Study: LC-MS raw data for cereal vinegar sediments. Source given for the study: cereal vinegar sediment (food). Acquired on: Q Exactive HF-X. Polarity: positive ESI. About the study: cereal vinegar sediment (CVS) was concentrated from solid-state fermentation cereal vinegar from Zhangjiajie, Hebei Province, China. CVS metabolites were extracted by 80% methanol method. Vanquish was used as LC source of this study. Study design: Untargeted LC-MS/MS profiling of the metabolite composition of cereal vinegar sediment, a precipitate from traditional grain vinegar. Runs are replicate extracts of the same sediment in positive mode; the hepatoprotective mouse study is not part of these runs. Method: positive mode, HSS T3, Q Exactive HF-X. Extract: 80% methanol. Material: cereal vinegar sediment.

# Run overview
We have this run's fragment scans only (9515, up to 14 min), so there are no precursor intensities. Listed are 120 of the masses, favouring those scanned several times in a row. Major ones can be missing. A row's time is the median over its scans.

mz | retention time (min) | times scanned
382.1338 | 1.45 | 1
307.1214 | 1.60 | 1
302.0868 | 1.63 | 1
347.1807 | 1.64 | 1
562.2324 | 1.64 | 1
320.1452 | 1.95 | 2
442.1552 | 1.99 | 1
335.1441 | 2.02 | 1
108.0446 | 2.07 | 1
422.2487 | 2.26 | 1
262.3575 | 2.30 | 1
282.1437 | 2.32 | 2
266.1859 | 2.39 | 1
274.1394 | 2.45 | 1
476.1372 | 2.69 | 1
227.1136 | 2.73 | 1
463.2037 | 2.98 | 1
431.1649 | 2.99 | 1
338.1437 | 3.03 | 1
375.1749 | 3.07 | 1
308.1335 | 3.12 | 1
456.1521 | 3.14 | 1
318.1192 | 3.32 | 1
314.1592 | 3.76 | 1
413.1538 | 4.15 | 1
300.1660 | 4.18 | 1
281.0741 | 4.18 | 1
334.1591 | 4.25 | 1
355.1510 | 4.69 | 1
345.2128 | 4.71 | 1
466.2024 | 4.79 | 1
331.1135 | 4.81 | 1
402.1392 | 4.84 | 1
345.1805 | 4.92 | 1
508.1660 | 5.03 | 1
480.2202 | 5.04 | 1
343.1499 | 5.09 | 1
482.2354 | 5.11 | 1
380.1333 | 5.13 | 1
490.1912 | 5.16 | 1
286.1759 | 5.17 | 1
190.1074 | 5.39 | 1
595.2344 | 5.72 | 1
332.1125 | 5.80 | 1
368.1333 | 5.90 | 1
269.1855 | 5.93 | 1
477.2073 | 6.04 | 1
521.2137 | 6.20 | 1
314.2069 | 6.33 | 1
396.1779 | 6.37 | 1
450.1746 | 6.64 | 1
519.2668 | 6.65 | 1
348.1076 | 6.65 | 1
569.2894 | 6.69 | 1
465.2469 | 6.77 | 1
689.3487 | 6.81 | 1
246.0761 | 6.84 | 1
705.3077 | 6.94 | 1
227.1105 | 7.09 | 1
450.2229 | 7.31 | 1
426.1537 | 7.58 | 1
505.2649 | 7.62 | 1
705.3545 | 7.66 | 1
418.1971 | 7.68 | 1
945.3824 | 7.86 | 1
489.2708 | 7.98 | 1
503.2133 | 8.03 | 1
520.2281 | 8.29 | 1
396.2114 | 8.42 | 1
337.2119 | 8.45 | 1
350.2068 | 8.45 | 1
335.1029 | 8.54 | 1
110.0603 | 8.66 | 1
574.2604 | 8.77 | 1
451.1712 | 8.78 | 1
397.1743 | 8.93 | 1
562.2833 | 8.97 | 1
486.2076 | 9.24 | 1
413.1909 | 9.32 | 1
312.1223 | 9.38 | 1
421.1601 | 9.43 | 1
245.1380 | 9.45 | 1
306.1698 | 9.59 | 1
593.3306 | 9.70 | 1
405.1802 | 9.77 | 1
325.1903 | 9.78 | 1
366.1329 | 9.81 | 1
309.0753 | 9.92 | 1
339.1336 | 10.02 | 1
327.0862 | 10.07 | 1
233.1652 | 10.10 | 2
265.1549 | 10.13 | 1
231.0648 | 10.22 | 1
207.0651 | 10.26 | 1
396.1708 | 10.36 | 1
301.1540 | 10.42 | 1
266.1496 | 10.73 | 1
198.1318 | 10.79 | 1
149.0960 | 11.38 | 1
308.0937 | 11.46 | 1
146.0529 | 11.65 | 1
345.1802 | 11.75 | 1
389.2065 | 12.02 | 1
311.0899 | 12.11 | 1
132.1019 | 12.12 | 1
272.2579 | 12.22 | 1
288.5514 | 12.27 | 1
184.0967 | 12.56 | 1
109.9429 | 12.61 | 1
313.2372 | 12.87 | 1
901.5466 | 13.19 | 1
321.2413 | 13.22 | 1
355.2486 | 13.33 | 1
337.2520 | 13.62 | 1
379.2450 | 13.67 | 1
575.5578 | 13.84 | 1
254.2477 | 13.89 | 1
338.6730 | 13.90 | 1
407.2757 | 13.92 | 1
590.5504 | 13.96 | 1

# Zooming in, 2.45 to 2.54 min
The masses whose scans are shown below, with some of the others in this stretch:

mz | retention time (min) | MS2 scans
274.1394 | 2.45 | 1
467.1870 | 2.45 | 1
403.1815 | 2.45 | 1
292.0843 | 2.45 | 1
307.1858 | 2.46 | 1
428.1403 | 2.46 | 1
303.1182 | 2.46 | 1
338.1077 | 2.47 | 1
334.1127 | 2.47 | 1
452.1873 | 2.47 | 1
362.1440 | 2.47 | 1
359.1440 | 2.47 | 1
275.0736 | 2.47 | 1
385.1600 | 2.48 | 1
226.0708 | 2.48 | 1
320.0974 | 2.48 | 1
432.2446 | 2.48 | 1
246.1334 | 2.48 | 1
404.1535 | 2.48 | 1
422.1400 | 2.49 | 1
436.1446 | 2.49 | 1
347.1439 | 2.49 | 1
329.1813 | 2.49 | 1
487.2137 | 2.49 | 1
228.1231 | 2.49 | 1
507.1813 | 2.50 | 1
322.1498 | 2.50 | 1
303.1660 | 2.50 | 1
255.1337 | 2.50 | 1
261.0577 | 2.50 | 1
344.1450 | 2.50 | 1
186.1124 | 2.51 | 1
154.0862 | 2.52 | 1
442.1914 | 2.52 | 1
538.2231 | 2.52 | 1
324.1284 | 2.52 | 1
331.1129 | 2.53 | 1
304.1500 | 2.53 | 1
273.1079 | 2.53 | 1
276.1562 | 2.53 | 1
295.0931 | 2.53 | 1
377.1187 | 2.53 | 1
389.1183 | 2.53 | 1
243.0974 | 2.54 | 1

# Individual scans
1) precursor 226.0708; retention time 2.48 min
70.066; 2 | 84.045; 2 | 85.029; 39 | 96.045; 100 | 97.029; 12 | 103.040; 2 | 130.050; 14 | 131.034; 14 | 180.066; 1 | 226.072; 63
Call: Composition C10H12NO5+; not identified further.
Fragment ions:
  226.072 C10H12NO5+ (precursor)
  131.034 C5H7O4+ (C5H5NO lost)
  130.050 C5H8NO3+ (C5H4O2 lost)
  97.029 C5H5O2+ (C5H7NO3 lost)
  96.045 C5H6NO+ (C5H6O4 lost)
  85.029 C4H5O2+ (C6H7NO3 lost)

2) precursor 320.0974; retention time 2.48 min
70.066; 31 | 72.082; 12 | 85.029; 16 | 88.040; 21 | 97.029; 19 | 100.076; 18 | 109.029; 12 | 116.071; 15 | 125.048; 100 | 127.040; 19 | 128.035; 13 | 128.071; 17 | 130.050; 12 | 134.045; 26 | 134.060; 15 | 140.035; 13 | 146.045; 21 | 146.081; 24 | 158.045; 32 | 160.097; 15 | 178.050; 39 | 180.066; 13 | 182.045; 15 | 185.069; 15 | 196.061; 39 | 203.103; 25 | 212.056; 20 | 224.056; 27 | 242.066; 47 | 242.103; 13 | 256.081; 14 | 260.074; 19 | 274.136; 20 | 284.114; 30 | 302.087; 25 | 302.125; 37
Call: Ion formula probably C12H18NO9+.
Fragment ions:
  302.087 C12H16NO8+ (H2O lost)
  242.103 C11H16NO5+ (CH2O4 lost)
  242.066 C10H12NO6+ (C2H6O3 lost)
  224.056 C10H10NO5+
  212.056 C9H10NO5+ (C3H8O4 lost)
  196.061 C9H10NO4+ (C3H8O5 lost)
  185.069 C8H11NO4+•
  182.045 C8H8NO4+ (C4H10O5 lost)
  180.066 C9H10NO3+ (C3H8O6 lost)
  178.050 C9H8NO3+
  160.097 C7H14NO3+ (C5H4O6 lost)
  158.045 C6H8NO4+ (C6H10O5 lost)
  146.081 C6H12NO3+ (C6H6O6 lost)
  146.045 C5H8NO4+ (C7H10O5 lost)
  140.035 C6H6NO3+ (C6H12O6 lost)
  134.060 C8H8NO+ (C4H10O8 lost)
  134.045 C4H8NO4+ (C8H10O5 lost)
  130.050 C5H8NO3+ (C7H10O6 lost)
  128.071 C6H10NO2+ (C6H8O7 lost)
  128.035 C5H6NO3+ (C7H12O6 lost)
  127.040 C6H7O3+ (C6H11NO6 lost)
  125.048 C6H7NO2+•
  116.071 C5H10NO2+
  109.029 C6H5O2+
  100.076 C5H10NO+
  97.029 C5H5O2+
  88.040 C3H6NO2+
  85.029 C4H5O2+
  72.082 C4H10N+
  70.066 C4H8N+

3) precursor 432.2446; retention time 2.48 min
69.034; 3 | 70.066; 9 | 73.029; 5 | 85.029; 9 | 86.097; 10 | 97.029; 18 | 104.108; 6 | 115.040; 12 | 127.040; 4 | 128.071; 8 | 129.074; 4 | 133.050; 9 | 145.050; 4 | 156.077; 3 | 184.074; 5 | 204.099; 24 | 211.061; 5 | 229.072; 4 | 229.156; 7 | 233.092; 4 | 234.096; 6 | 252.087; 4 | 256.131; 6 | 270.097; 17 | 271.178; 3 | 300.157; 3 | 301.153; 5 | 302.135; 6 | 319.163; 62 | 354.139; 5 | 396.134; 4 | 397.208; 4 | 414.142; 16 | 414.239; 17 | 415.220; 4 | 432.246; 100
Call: Small ions: 133.050 C5H9O4+, 128.071 C6H10NO2+, 127.040 C6H7O3+, 115.040 C5H7O3+, 104.108 C5H14NO+, 97.029 C5H5O2+, 86.097 C5H12N+, 85.029 C4H5O2+, 73.029 C3H5O2+, 70.066 C4H8N+, 69.034 C4H5O+. No confident formula. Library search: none.

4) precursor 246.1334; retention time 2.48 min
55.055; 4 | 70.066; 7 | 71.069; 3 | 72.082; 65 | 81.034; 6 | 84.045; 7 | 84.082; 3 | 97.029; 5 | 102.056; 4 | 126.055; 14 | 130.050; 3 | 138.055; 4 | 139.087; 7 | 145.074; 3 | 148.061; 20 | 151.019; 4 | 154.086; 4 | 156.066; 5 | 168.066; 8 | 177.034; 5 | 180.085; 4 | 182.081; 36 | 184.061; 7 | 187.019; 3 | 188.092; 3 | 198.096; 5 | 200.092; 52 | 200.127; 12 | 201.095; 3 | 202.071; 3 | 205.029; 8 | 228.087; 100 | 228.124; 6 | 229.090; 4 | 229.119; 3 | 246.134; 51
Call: C11H20NO5+; most likely C11H19NO5 as [M+H]+. No structure assigned.
Fragment ions:
  246.134 C11H20NO5+ (precursor)
  228.124 C11H18NO4+ (H2O lost)
  200.092 C9H14NO4+ (C2H6O lost)
  184.061 C8H10NO4+
  182.081 C9H12NO3+
  168.066 C8H10NO3+
  156.066 C7H10NO3+ (C4H10O2 lost)
  154.086 C8H12NO2+ (C3H8O3 lost)
  148.061 C5H10NO4+ (C6H10O lost)
  126.055 C6H8NO2+ (C5H12O3 lost)
  97.029 C5H5O2+ (C6H15NO3 lost)
  84.045 C4H6NO+ (C7H14O4 lost)
  81.034 C5H5O+ (C6H15NO4 lost)
  72.082 C4H10N+ (C7H10O5 lost)
  70.066 C4H8N+ (C7H12O5 lost)

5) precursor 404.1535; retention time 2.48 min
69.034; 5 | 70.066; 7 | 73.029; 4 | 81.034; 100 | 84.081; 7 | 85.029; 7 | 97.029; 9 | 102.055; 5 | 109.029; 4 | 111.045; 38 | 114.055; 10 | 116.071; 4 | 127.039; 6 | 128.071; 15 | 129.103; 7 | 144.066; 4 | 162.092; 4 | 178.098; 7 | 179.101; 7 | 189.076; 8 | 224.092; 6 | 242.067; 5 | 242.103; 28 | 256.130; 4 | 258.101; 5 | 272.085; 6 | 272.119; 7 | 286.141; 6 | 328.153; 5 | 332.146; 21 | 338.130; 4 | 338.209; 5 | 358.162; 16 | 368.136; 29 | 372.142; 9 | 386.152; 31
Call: Ion formula probably C17H26NO10+.
Fragment ions:
  368.136 C17H22NO8+ (2 H2O lost)
  242.103 C11H16NO5+ (C6H10O5 lost)
  242.067 C10H12NO6+ (C7H14O4 lost)
  224.092 C11H14NO4+ (C6H12O6 lost)
  189.076 C8H13O5+
  162.092 C10H12NO+
  144.066 C6H10NO3+
  128.071 C6H10NO2+
  127.039 C6H7O3+
  116.071 C5H10NO2+
  114.055 C5H8NO2+
  111.045 C6H7O2+
  102.055 C4H8NO2+
  97.029 C5H5O2+
  85.029 C4H5O2+
  84.081 C5H10N+
  81.034 C5H5O+
  73.029 C3H5O2+
  70.066 C4H8N+
  69.034 C4H5O+

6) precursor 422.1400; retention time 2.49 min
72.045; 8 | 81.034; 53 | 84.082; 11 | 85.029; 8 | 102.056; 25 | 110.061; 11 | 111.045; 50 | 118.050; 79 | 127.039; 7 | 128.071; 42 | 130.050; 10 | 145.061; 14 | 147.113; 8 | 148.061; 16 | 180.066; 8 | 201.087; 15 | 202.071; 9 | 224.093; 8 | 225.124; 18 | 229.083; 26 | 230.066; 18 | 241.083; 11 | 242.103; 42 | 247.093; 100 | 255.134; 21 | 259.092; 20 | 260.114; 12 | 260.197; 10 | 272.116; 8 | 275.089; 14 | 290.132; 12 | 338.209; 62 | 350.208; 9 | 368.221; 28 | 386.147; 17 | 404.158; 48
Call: C15H24N3O11+; most likely C15H23N3O11 as [M+H]+. No structure assigned.
Fragment ions:
  275.089 C10H15N2O7+ (C5H9NO4 lost)
  260.114 C11H18NO6+ (C4H6N2O5 lost)
  255.134 C12H19N2O4+ (C3H5NO7 lost)
  247.093 C9H15N2O6+ (C6H9NO5 lost)
  242.103 C11H16NO5+ (C4H8N2O6 lost)
  241.083 C10H13N2O5+ (C5H11NO6 lost)
  230.066 C9H12NO6+ (C6H12N2O5 lost)
  229.083 C9H13N2O5+ (C6H11NO6 lost)
  225.124 C11H17N2O3+ (C4H7NO8 lost)
  224.093 C11H14NO4+ (C4H10N2O7 lost)
  202.071 C8H12NO5+
  201.087 C8H13N2O4+
  180.066 C9H10NO3+
  148.061 C5H10NO4+
  147.113 C6H15N2O2+
  145.061 C5H9N2O3+
  130.050 C5H8NO3+
  128.071 C6H10NO2+
  127.039 C6H7O3+
  118.050 C4H8NO3+
  111.045 C6H7O2+
  110.061 C6H8NO+
  102.056 C4H8NO2+
  85.029 C4H5O2+
  84.082 C5H10N+
  81.034 C5H5O+
  72.045 C3H6NO+

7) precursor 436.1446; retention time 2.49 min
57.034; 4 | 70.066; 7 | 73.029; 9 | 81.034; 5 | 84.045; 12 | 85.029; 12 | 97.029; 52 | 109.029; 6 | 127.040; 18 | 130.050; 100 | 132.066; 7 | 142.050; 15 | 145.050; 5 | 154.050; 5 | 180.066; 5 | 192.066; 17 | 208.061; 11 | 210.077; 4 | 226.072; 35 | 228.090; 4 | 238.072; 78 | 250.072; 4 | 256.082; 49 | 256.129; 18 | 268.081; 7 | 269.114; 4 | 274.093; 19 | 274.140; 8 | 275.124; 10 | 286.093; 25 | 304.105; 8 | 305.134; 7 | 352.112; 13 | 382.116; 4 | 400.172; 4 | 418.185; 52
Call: Composition C17H26NO12+; not identified further.
Fragment ions:
  382.116 C17H20NO9+ (3 H2O lost)
  304.105 C12H18NO8+ (C5H8O4 lost)
  286.093 C12H16NO7+ (C5H10O5 lost)
  274.093 C11H16NO7+ (C6H10O5 lost)
  256.082 C11H14NO6+ (C6H12O6 lost)
  238.072 C11H12NO5+ (C6H14O7 lost)
  226.072 C10H12NO5+
  210.077 C10H12NO4+
  208.061 C10H10NO4+
  192.066 C10H10NO3+
  180.066 C9H10NO3+
  154.050 C7H8NO3+
  145.050 C6H9O4+
  142.050 C6H8NO3+
  132.066 C5H10NO3+
  130.050 C5H8NO3+
  127.040 C6H7O3+
  109.029 C6H5O2+
  97.029 C5H5O2+
  85.029 C4H5O2+
  84.045 C4H6NO+
  81.034 C5H5O+
  73.029 C3H5O2+
  70.066 C4H8N+

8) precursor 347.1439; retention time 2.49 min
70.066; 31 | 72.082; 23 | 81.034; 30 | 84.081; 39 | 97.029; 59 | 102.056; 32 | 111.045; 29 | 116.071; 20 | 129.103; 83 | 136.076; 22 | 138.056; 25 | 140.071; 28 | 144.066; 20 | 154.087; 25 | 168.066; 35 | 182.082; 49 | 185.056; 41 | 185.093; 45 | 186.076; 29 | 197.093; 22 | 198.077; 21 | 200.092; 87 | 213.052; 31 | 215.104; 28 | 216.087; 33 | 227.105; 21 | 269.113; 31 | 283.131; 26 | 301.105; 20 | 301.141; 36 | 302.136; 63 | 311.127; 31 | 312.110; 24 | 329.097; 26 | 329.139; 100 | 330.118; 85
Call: Losses from the precursor: C2H6O to 301.105, CH2O2 + H2O to 283.131, C5H8O4 to 215.104, C6H10O5 to 185.093. Small ions: 168.066 C8H10NO3+, 154.087 C8H12NO2+, 144.066 C6H10NO3+, 140.071 C7H10NO2+, 138.056 C7H8NO2+, 136.076 C8H10NO+, 129.103 C6H13N2O+, 116.071 C5H10NO2+, 111.045 C6H7O2+, 102.056 C4H8NO2+, 97.029 C5H5O2+, 84.081 C5H10N+, 81.034 C5H5O+, 72.082 C4H10N+, 70.066 C4H8N+. Often a marker: 136.076 (tyrosine immonium), 84.081 (lysine or pipecolate immonium), 70.066 (proline immonium); isomers are possible. No confident formula. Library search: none.

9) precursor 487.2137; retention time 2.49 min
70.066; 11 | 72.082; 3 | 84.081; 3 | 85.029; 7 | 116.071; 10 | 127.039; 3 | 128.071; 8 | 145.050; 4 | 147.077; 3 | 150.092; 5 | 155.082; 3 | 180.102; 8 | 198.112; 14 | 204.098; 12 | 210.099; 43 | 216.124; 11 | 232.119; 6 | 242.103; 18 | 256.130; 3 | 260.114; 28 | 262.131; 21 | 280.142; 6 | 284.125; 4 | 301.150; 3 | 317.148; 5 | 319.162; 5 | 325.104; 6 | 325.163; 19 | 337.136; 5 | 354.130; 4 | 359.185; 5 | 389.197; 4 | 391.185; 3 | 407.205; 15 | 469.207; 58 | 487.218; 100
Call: Losses from the precursor: H2O to 469.207, C6H10O5 to 325.163. Small ions: 155.082 C7H11N2O2+, 150.092 C9H12NO+, 147.077 C5H11N2O3+, 128.071 C6H10NO2+, 116.071 C5H10NO2+, 85.029 C4H5O2+, 84.081 C5H10N+, 72.082 C4H10N+, 70.066 C4H8N+. Often a marker: 70.066 (proline immonium); isomers are possible. Candidate ion formulas, none certain: C19H31N6O9+ 0.42. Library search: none.

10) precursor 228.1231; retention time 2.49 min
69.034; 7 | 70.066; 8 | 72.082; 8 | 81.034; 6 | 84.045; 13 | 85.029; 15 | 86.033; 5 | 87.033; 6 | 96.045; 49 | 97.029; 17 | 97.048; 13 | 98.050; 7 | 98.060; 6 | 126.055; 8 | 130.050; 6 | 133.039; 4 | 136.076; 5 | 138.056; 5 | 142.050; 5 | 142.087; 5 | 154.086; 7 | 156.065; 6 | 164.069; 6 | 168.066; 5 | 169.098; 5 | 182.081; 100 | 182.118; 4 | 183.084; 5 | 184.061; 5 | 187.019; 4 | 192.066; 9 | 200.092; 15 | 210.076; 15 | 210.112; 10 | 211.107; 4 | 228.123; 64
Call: Composition C11H18NO4+; not identified further.

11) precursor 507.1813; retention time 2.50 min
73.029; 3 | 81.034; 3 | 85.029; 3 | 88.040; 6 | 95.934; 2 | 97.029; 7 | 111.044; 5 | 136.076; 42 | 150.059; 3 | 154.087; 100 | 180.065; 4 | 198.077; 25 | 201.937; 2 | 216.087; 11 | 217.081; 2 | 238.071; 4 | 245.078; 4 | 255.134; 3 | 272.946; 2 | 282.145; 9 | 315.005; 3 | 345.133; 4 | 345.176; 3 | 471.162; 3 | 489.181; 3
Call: Small ions: 154.087 C8H12NO2+, 136.076 C8H10NO+, 111.044 C6H7O2+, 97.029 C5H5O2+, 88.040 C3H6NO2+. Often a marker: 136.076 (tyrosine immonium); isomers are possible. No confident formula. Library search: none.

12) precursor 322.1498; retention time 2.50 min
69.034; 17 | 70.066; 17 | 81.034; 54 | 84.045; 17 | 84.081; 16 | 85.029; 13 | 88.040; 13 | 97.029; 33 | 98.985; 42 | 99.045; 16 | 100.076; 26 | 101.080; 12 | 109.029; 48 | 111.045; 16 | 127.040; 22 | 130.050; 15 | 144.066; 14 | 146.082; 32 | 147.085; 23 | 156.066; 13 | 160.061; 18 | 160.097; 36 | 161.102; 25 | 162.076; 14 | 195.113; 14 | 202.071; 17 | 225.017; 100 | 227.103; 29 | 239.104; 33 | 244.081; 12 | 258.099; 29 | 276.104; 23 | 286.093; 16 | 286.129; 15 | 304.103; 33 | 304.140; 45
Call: Losses from the precursor: C6H10O5 to 160.097. Small ions: 156.066 C7H10NO3+, 146.082 C6H12NO3+, 144.066 C6H10NO3+, 130.050 C5H8NO3+, 127.040 C6H7O3+, 111.045 C6H7O2+, 109.029 C6H5O2+, 100.076 C5H10NO+, 99.045 C5H7O2+, 97.029 C5H5O2+, 88.040 C3H6NO2+, 85.029 C4H5O2+, 84.081 C5H10N+, 84.045 C4H6NO+, 81.034 C5H5O+, 70.066 C4H8N+, 69.034 C4H5O+. Often a marker: 84.081 (lysine or pipecolate immonium), 84.045 (glutamate or glutamine fragment), 70.066 (proline immonium); isomers are possible. No confident formula. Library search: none.

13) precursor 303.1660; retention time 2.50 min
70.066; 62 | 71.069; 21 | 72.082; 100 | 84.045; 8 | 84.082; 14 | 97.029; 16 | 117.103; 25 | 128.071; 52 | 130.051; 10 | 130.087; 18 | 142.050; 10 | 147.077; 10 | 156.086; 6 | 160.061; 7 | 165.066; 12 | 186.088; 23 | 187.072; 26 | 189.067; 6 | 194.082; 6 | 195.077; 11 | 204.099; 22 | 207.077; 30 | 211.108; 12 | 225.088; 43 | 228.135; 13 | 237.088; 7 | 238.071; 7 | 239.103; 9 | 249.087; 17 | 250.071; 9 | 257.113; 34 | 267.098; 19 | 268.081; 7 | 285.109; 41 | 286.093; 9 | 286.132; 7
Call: Losses from the precursor: C2H5NO2 to 228.135. Small ions: 160.061 C6H10NO4+, 147.077 C5H11N2O3+, 142.050 C6H8NO3+, 130.087 C6H12NO2+, 130.051 C5H8NO3+, 128.071 C6H10NO2+, 117.103 C5H13N2O+, 97.029 C5H5O2+, 84.082 C5H10N+, 84.045 C4H6NO+, 72.082 C4H10N+, 70.066 C4H8N+. Often a marker: 70.066 (proline immonium); isomers are possible. Candidate ion formulas, none certain: C12H23N4O5+ 0.26. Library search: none.

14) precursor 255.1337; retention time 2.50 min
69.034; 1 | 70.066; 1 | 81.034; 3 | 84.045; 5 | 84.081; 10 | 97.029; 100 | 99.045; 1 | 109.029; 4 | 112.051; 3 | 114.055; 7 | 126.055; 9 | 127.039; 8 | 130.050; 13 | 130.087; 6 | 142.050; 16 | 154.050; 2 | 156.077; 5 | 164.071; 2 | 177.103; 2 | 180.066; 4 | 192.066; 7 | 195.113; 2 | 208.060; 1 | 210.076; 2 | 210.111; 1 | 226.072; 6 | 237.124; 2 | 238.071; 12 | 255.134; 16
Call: Composition C12H19N2O4+; not identified further.
Fragment ions:
  255.134 C12H19N2O4+ (precursor)
  192.066 C10H10NO3+
  142.050 C6H8NO3+ (C6H11NO lost)
  130.087 C6H12NO2+ (C6H7NO2 lost)
  130.050 C5H8NO3+ (C7H11NO lost)
  127.039 C6H7O3+ (C6H12N2O lost)
  126.055 C6H8NO2+ (C6H11NO2 lost)
  114.055 C5H8NO2+ (C7H11NO2 lost)
  97.029 C5H5O2+ (C7H14N2O2 lost)
  84.081 C5H10N+ (C7H9NO4 lost)
  84.045 C4H6NO+ (C8H13NO3 lost)

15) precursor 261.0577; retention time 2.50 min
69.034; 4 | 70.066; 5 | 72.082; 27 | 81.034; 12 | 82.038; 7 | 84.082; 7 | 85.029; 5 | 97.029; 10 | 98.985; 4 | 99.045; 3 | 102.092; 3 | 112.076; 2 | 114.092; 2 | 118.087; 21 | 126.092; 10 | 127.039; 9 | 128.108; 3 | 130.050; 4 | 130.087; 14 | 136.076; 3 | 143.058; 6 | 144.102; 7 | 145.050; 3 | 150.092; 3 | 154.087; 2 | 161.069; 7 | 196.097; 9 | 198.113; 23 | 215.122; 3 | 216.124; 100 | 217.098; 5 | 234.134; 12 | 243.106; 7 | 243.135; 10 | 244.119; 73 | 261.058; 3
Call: Ion formula probably C8H14NaO8+. This spectrum alone may not be enough to confirm it. Much of the strong signal is not assigned to this ion.

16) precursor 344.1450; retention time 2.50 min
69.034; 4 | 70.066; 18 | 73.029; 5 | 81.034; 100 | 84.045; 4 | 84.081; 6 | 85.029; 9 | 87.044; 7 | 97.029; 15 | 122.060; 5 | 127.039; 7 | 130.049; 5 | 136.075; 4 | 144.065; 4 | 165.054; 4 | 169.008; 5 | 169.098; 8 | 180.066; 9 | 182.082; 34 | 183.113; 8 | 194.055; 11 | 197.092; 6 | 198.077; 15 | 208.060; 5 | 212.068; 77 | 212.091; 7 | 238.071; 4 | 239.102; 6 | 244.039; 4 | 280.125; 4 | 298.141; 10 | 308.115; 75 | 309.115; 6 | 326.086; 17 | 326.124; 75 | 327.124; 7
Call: Small ions: 169.098 C8H13N2O2+, 97.029 C5H5O2+, 87.044 C4H7O2+, 85.029 C4H5O2+, 84.081 C5H10N+, 81.034 C5H5O+, 73.029 C3H5O2+, 70.066 C4H8N+. Often a marker: 70.066 (proline immonium); isomers are possible. No confident formula. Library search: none.

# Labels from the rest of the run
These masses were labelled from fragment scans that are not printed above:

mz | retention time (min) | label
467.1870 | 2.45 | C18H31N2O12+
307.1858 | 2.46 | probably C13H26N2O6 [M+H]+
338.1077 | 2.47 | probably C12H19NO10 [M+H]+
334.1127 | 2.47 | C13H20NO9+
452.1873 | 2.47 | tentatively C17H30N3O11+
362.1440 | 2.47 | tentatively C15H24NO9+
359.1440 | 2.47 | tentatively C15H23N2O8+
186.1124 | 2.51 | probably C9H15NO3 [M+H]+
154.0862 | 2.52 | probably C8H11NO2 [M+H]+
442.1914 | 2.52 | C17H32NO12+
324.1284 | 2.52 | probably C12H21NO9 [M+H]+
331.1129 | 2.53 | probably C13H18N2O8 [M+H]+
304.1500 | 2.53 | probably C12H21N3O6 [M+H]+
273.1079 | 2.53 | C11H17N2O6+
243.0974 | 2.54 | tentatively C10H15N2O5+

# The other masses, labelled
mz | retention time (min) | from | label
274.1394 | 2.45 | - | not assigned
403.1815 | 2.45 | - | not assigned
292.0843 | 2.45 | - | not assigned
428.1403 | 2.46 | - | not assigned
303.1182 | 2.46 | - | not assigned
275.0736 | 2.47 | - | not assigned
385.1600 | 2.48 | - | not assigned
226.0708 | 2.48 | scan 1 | C10H12NO5+
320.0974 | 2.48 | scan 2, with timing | probably [M+H-H2O]+ of the molecule that gives 338.1077 (C12H19NO10)
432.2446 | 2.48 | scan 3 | not assigned
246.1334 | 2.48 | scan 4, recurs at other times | probably C11H19NO5 [M+H]+ (perhaps background, or a peak's tail)
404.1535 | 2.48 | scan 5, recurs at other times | tentatively C17H26NO10+ (perhaps background, or a peak's tail)
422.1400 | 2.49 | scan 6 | probably C15H23N3O11 [M+H]+
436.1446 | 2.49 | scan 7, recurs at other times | C17H26NO12+ (perhaps background, or a peak's tail)
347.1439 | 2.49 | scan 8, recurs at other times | not assigned (perhaps background, or a peak's tail)
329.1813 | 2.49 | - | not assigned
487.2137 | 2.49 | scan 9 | not assigned
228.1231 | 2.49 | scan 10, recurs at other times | probably C11H18NO4+ (perhaps background, or a peak's tail)
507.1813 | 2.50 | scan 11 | not assigned
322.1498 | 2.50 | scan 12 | not assigned
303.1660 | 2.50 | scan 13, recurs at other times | not assigned (perhaps background, or a peak's tail)
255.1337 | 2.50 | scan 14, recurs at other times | C12H19N2O4+ (perhaps background, or a peak's tail)
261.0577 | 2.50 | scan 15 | tentatively C8H14NaO8+ (the spectrum may be mixed)
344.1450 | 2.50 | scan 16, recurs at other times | not assigned (perhaps background, or a peak's tail)
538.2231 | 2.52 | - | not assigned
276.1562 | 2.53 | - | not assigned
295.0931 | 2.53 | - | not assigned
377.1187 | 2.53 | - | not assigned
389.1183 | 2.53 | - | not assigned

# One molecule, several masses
- At 2.47 min, 2 masses probably come from one molecule, C12H19NO10: 338.1077 [M+H]+ and 320.0974 [M+H-H2O]+.